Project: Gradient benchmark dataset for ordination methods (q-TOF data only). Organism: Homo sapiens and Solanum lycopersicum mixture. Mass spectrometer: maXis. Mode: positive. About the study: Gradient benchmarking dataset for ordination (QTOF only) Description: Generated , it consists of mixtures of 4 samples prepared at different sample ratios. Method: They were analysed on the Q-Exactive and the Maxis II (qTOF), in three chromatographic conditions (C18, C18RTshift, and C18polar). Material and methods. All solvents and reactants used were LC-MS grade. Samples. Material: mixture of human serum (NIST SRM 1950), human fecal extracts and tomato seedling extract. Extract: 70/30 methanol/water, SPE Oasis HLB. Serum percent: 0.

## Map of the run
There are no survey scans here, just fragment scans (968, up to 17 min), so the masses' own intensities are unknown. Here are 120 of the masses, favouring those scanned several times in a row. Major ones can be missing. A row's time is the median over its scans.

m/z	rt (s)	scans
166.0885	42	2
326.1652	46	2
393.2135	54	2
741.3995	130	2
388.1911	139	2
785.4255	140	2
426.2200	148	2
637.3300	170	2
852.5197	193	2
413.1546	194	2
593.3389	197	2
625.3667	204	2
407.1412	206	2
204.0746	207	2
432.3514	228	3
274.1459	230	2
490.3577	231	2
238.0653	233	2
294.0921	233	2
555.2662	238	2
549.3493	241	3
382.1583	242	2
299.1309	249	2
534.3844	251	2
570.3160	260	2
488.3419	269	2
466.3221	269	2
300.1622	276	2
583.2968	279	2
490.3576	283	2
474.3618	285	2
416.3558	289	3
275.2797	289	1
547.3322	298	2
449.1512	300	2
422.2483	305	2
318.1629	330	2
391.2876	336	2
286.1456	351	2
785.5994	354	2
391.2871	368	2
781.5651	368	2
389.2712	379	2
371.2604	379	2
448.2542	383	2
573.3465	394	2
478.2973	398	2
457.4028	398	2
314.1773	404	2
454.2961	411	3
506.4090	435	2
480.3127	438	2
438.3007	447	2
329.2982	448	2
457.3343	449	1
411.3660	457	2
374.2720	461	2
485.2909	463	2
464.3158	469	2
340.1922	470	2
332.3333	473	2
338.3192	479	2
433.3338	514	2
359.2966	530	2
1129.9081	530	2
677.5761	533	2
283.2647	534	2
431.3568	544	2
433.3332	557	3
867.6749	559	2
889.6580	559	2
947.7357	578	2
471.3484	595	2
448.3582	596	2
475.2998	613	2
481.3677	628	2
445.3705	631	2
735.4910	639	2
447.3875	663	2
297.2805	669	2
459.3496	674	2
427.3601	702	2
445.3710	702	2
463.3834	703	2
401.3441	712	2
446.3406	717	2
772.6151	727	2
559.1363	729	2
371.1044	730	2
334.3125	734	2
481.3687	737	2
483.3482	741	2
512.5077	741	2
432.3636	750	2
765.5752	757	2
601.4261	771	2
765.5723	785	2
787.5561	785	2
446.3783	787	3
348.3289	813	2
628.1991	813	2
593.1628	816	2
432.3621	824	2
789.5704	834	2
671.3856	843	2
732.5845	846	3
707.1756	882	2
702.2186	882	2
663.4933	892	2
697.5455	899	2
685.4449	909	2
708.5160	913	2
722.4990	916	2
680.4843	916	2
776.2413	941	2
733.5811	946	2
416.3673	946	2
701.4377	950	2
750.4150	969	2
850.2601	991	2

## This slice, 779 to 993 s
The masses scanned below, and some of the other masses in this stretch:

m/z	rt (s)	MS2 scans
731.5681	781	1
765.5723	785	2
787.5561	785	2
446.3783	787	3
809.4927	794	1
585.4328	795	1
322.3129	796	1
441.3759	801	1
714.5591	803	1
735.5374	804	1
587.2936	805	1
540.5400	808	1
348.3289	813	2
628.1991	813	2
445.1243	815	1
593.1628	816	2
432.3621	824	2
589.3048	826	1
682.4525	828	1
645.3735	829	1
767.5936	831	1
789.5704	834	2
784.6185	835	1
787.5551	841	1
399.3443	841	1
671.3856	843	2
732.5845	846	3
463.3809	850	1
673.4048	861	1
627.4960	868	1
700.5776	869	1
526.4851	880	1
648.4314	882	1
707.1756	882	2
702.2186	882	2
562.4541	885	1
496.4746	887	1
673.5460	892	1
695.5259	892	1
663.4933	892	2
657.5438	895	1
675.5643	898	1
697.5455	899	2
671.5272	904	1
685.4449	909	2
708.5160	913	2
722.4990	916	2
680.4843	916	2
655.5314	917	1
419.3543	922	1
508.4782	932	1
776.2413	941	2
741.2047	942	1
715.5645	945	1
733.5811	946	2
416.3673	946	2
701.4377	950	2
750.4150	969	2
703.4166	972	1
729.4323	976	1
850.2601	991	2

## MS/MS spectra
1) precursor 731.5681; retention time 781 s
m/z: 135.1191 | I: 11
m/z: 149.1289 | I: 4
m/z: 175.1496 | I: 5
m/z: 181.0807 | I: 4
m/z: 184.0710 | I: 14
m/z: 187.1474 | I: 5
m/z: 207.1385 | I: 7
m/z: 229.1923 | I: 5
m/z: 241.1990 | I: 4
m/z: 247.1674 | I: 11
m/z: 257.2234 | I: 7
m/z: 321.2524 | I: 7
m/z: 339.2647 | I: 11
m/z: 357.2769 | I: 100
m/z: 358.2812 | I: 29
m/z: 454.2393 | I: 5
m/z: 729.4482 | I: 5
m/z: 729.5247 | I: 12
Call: Tentative composition C48H75O5+. (p = 0.67).
Ranked candidates for C48H74O5 [M+H]+: CCC=CCC=CCC=CCC=CCC=CCC=CCCCCC(=O)OC1CCC2(C)C(CCC3C2CC(O)C2(C)C(C(C)CCC(=O)O)CCC32)C1 (0.42); none of these (0.58)
Annotated peaks: 357.2769: C24H37O2+; 187.1474: C14H19+

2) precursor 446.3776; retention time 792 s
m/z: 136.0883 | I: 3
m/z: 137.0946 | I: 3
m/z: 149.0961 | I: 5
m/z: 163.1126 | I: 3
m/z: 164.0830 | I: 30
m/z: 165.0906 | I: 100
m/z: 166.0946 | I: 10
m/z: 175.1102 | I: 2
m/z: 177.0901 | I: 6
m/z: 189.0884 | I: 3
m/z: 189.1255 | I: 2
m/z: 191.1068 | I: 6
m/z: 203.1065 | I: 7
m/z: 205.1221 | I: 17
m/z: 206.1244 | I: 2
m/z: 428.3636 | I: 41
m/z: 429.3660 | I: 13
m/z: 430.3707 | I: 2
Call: Level 4: C27H47N3O2 | [M+H]+.
Annotated peaks: 428.3636: C27H46N3O+; 205.1221: C13H17O2+; 203.1065: C13H15O2+; 191.1068: C12H15O2+; 177.0901: C11H13O2+; 165.0906: C10H13O2+; 164.0830: C10H12O2+•; 149.0961: C10H13O+

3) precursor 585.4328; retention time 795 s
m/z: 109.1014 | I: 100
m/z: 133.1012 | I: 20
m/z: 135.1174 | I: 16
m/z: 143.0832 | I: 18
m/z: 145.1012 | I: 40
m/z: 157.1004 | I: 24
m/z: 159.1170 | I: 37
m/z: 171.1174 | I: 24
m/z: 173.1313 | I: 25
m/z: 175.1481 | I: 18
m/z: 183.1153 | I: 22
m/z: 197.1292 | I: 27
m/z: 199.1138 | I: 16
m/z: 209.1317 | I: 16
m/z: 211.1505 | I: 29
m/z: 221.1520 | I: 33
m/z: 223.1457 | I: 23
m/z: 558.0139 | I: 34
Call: Fragments with one fitting formula: 173.1313 C13H17+, 159.1170 C12H15+, 157.1004 C12H13+, 145.1012 C11H13+, 133.1012 C10H13+, 109.1014 C8H13+. No formula scored well. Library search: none.

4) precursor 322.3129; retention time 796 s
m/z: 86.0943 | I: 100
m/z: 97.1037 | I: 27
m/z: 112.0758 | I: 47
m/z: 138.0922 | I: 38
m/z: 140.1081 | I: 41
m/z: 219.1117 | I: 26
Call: Tentative composition C21H40NO+.

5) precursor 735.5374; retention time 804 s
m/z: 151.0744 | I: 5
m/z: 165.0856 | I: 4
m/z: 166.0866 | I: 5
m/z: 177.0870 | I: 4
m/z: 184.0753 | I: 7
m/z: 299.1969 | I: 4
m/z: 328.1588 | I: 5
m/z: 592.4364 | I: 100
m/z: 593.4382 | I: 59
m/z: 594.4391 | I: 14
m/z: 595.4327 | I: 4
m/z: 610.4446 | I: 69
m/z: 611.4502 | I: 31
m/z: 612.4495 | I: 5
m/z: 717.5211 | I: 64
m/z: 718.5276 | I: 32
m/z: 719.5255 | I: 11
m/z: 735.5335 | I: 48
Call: Losses from the precursor: H2O to 717.5211. Fragments with one fitting formula: 166.0866 C9H12NO2+. No formula scored well. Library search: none.

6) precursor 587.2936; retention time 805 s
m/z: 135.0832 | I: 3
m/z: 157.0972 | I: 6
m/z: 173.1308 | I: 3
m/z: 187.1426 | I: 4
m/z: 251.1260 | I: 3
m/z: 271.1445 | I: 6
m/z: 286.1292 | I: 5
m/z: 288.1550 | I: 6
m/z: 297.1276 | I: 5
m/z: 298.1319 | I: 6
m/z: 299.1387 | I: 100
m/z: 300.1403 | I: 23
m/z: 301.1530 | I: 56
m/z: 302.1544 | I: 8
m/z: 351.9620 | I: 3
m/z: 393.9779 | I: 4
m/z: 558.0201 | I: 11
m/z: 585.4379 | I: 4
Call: C33H39N4O6+; most likely C33H38N4O6 as [M+H]+. No structure assigned. (p = 0.71).
Ranked candidates for C33H38N4O6 [M+H]+: C=CC1=C(C)C(=O)NC1=Cc1[nH]c(Cc2[nH]c(CC3=NC(=O)C(CC)=C3C)c(C)c2CCC(=O)O)c(CCC(=O)O)c1C (0.42); none of these (0.58)
Annotated peaks: 301.1530: C17H21N2O3+; 299.1387: C17H19N2O3+; 298.1319: C20H16N3+; 297.1276: C22H17O+; 288.1550: C12H22N3O5+; 286.1292: C13H20NO6+; 271.1445: C16H19N2O2+; 157.0972: C7H13N2O2+

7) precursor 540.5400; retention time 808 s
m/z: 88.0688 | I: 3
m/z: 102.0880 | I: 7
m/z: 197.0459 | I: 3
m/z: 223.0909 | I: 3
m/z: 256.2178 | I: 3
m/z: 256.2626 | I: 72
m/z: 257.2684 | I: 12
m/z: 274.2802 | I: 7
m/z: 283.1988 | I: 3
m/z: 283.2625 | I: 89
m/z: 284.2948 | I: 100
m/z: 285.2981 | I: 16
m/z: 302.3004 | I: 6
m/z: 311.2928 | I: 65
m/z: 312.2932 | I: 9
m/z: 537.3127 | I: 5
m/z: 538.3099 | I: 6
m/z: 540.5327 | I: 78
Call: The ion is C34H70NO3+. (p = 0.99).
Annotated peaks: 540.5327: C34H70NO3+ precursor; 311.2928: C20H39O2+; 284.2948: C18H38NO+; 283.2625: C18H35O2+; 256.2626: C16H34NO+

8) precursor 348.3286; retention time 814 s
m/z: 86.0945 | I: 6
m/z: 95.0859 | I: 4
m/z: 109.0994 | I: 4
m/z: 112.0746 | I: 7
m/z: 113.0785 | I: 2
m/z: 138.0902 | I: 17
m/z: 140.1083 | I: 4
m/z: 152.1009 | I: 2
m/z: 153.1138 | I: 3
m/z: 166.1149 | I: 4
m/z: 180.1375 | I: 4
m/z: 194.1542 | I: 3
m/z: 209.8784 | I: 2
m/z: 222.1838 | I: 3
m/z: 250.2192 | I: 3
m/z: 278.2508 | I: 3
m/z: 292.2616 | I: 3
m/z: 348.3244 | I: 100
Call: Tentative composition C23H42NO+. (p = 0.76).
Annotated peaks: 348.3244: C23H42NO+ precursor; 292.2616: C19H34NO+; 222.1838: C14H24NO+; 194.1542: C12H20NO+; 180.1375: C11H18NO+; 138.0902: C8H12NO+; 112.0746: C6H10NO+; 95.0859: C7H11+

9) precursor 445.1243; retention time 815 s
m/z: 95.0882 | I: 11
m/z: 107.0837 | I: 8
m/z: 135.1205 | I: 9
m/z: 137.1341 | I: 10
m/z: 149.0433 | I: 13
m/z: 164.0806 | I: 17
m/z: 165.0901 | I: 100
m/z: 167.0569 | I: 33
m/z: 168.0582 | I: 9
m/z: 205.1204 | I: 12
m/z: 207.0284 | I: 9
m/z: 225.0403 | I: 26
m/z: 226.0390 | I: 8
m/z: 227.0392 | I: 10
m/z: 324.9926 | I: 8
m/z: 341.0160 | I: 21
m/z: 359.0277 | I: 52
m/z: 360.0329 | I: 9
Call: Likely siloxane background ion. This scan alone may not settle the call. (p = 0.93)

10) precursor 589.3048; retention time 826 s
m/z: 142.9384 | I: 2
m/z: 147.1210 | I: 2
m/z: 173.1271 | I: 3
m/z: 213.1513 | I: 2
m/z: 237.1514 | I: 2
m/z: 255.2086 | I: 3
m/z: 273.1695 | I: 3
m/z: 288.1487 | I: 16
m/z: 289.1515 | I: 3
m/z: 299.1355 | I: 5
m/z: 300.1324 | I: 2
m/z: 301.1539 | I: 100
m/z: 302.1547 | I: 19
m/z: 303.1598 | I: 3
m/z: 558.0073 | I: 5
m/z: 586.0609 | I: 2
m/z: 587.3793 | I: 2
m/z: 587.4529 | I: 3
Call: C33H41N4O6+; most likely C33H40N4O6 as [M+H]+. No structure assigned. (p = 0.75).
Ranked candidates for C33H40N4O6 [M+H]+: CCC1=C(C)C(=Cc2[nH]c(Cc3[nH]c(C=C4NC(=O)C(CC)=C4C)c(C)c3CCC(=O)O)c(CCC(=O)O)c2C)NC1=O (0.25); CCC1=C(C)C(=Cc2[nH]c(Cc3[nH]c(C=C4NC(=O)C(C)=C4CC)c(C)c3CCC(=O)O)c(CCC(=O)O)c2C)NC1=O (0.20); CCC1=C(C)C(=O)N=C1Cc1[nH]c(Cc2[nH]c(CC3=NC(=O)C(C)=C3CC)c(C)c2CCC(=O)O)c(CCC(=O)O)c1C (0.06); CCC1=C(C)C(=O)NC1=Cc1[nH]c(Cc2[nH]c(CC3=NC(=O)C(C)=C3CC)c(CCC(=O)O)c2C)c(C)c1CCC(=O)O (0.04); none of these (0.45)
Annotated peaks: 301.1539: C17H21N2O3+; 288.1487: C19H18N3+

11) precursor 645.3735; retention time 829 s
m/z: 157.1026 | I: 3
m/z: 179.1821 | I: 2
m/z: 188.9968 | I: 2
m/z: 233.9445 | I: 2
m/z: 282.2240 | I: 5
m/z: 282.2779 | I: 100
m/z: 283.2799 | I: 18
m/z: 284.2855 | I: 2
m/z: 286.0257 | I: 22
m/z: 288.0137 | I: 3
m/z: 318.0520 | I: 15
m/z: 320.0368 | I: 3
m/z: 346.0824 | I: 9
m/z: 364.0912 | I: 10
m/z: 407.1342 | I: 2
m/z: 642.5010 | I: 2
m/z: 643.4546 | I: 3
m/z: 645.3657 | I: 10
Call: C36H54ClN2O6+; most likely C36H53ClN2O6 as [M+H]+. No structure assigned. (p = 0.79).
Ranked candidates for C36H53ClN2O6 [M+H]+: CCCCCCCCCCCCCCCC(=O)NCCOCc1nc(C)c(C(=O)OC)c(-c2ccccc2Cl)c1C(=O)OCC (in silico) (0.23); none of these (0.77)
Annotated peaks: 645.3657: C36H54ClN2O6+ precursor; 346.0824: C18H17ClNO4+; 318.0520: C16H13ClNO4+; 286.0257: C15H9ClNO3+; 282.2779: C18H36NO+

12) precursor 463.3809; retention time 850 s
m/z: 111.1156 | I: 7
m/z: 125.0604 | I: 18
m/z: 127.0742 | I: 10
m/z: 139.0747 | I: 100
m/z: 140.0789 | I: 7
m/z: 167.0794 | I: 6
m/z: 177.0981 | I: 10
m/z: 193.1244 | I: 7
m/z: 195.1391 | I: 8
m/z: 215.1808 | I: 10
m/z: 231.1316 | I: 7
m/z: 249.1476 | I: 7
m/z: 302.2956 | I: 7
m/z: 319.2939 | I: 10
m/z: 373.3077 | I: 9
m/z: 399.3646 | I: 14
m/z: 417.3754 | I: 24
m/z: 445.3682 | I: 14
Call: Tentative composition C29H51O4+. (p = 0.80).
Annotated peaks: 445.3682: C29H49O3+; 373.3077: C25H41O2+; 249.1476: C15H21O3+; 139.0747: C8H11O2+; 127.0742: C7H11O2+; 125.0604: C7H9O2+

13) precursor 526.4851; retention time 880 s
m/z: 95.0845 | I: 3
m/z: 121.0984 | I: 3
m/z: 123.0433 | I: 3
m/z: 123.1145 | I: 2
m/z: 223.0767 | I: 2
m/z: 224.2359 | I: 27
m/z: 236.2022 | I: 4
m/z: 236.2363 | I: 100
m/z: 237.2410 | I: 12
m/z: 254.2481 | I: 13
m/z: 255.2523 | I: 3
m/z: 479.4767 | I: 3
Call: Tentative composition C32H64NO4+. (p = 0.82).
Annotated peaks: 254.2481: C16H32NO+; 236.2363: C16H30N+; 224.2359: C15H30N+

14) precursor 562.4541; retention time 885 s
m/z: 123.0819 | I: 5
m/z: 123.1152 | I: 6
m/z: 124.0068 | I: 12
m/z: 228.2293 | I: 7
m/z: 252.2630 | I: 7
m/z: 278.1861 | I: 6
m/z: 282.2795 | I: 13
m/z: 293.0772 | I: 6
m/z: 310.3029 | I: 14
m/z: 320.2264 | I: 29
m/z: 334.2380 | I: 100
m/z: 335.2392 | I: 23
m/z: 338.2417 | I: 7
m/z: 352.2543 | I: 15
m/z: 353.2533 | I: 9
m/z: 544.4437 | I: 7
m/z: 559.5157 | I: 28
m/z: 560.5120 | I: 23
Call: C31H64NO5S+; most likely C31H63NO5S as [M+H]+. No structure assigned.

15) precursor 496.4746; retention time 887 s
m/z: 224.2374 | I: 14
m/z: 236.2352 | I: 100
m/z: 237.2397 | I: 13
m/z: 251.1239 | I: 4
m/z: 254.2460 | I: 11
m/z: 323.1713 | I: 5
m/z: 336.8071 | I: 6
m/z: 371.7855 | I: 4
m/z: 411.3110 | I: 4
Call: Tentative composition C31H62NO3+. This scan alone may not settle the call.

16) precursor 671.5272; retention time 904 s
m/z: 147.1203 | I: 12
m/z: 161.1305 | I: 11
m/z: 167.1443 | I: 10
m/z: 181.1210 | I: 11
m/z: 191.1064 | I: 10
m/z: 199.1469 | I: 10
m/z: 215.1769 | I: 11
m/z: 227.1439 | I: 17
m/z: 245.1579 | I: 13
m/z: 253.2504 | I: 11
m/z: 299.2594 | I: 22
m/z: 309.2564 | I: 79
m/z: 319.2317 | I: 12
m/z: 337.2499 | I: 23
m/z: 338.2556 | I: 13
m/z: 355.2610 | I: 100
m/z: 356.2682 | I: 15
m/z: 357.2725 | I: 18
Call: No formula scored well. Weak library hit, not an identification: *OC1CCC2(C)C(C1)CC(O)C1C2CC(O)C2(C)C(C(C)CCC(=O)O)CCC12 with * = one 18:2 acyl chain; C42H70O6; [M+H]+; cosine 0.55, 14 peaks.

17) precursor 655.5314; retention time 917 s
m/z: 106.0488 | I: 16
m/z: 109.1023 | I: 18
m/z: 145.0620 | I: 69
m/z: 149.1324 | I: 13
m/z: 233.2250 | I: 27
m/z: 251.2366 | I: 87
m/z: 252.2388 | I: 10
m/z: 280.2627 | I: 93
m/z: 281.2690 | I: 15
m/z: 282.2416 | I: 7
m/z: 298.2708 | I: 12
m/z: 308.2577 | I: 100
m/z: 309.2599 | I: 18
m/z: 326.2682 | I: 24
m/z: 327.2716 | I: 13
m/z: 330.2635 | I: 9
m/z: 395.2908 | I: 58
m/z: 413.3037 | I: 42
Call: [M+H]+ of C37H70N2O7; a weak lead is CC(C)CCCCCCCCCCCC(=O)OC(CCCCCCCCCCCC(C)C)CC(=O)NCC(=O)NC(CO)C(=O)O or something close to it. (p = 0.52). Likely class: Carboxylic acids and derivatives.
Ranked candidates for C37H70N2O7 [M+H]+: CC(C)CCCCCCCCCCCC(=O)OC(CCCCCCCCCCCC(C)C)CC(=O)NCC(=O)NC(CO)C(=O)O (0.30); NAGlySer 15:0/17:0, CCCCCCCCCCCCCCC(=O)OC(CCCCCCCC)CCCCCCCC(=O)NCC(=O)NC(CO)C(=O)O (0.05); none of these (0.65)
Annotated peaks: 395.2908: C22H39N2O4+; 330.2635: C18H36NO4+; 326.2682: C19H36NO3+; 308.2577: C19H34NO2+; 282.2416: C17H32NO2+; 280.2627: C18H34NO+; 251.2366: C17H31O+; 233.2250: C17H29+; 149.1324: C11H17+; 106.0488: C3H8NO3+

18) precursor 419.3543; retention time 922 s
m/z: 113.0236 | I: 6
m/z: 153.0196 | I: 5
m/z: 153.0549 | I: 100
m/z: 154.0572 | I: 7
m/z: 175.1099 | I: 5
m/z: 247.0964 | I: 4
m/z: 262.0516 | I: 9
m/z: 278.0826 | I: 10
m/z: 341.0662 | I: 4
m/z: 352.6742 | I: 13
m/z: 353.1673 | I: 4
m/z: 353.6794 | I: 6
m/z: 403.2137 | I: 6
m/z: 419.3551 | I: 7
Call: Fragments with one fitting formula: 153.0549 C8H9O3+, 113.0236 C5H5O3+. No formula scored well. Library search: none.

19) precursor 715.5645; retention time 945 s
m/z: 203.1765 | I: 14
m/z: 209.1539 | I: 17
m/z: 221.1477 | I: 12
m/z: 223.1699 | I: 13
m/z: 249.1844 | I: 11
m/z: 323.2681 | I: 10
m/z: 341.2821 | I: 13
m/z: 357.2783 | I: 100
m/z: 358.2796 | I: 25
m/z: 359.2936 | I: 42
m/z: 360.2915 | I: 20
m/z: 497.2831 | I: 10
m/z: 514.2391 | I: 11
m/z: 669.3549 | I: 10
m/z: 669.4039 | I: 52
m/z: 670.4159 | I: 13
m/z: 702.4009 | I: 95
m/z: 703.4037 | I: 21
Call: No formula scored well. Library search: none.

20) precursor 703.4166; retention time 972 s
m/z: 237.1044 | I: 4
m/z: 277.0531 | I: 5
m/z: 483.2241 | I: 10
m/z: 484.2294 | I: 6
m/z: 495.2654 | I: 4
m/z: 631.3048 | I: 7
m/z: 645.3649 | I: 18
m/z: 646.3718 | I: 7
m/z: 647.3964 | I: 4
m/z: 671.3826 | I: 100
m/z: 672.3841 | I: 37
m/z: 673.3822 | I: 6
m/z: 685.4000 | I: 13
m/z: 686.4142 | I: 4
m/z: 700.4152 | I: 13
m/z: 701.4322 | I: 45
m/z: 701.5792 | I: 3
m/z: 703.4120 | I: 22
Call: Losses from the precursor: H2O to 685.4000, CH4O to 671.3826. No formula scored well. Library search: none.

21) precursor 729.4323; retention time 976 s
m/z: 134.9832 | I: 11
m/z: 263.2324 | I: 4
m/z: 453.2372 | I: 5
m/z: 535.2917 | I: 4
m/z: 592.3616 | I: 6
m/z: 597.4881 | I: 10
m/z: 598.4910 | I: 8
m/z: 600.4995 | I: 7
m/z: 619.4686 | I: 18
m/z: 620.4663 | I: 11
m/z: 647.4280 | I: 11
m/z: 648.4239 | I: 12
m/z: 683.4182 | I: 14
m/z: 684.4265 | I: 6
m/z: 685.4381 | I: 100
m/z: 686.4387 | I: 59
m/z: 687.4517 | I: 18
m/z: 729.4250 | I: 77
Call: Losses from the precursor: CO2 to 685.4381, CH2O2 to 683.4182. No formula scored well. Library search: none.

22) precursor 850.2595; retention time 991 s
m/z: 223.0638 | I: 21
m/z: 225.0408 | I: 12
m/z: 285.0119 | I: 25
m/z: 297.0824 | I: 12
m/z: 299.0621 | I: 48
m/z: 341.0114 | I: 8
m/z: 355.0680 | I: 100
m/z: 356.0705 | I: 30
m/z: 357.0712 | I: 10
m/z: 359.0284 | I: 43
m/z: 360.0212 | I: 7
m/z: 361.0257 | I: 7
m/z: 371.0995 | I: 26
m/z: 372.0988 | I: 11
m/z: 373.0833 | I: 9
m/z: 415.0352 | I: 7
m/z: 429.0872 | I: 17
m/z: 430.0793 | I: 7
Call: Likely siloxane background ion. (p = 0.95)

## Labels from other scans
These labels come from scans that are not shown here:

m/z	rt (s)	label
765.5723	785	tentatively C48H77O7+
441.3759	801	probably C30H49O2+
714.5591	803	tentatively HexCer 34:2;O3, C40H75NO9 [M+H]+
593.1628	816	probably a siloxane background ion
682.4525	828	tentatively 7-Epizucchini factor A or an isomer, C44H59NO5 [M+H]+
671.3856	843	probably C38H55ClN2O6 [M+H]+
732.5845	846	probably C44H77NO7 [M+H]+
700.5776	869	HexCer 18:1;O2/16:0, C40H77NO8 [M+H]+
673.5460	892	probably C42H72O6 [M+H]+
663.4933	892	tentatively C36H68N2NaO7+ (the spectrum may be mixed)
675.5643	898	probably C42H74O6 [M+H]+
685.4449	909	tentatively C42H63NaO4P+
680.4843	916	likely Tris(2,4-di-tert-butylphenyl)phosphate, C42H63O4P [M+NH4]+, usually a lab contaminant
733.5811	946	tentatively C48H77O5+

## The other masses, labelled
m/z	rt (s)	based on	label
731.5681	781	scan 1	tentatively C48H75O5+
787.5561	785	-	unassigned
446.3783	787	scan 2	probably C27H47N3O2 [M+H]+
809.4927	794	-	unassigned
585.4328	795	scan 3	unassigned
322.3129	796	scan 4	tentatively C21H40NO+
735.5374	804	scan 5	unassigned
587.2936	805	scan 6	probably C33H38N4O6 [M+H]+
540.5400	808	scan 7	C34H70NO3+
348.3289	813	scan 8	tentatively C23H42NO+
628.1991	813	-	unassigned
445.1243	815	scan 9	probably a siloxane background ion
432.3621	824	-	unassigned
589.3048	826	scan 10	probably C33H40N4O6 [M+H]+
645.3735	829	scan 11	probably C36H53ClN2O6 [M+H]+
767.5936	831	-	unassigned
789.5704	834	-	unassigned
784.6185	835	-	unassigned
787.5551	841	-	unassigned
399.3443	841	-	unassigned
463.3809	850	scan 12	tentatively C29H51O4+
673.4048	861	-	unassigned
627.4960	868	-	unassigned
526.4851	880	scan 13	tentatively C32H64NO4+
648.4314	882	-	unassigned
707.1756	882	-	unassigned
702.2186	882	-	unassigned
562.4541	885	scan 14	probably C31H63NO5S [M+H]+
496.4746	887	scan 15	tentatively C31H62NO3+
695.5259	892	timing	probably [M+Na]+ of the molecule that gives 673.5460 (C42H72O6)
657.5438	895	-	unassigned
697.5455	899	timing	probably [M+Na]+ of the molecule that gives 675.5643 (C42H74O6)
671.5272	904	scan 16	unassigned
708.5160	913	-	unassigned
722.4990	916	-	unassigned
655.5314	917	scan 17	tentatively CC(C)CCCCCCCCCCCC(=O)OC(CCCCCCCCCCCC(C)C)CC(=O)NCC(=O)NC(CO)C(=O)O or an isomer, C37H70N2O7 [M+H]+
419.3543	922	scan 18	unassigned
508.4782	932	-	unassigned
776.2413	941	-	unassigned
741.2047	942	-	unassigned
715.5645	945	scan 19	unassigned
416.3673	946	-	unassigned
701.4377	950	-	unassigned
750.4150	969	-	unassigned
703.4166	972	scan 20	unassigned
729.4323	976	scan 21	unassigned
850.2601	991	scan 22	probably a siloxane background ion

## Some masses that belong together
- At 892 s, 2 masses probably come from one molecule, C42H72O6: 673.5460 [M+H]+ and 695.5259 [M+Na]+.
- At 898 s, 2 masses probably come from one molecule, C42H74O6: 675.5643 [M+H]+ and 697.5455 [M+Na]+.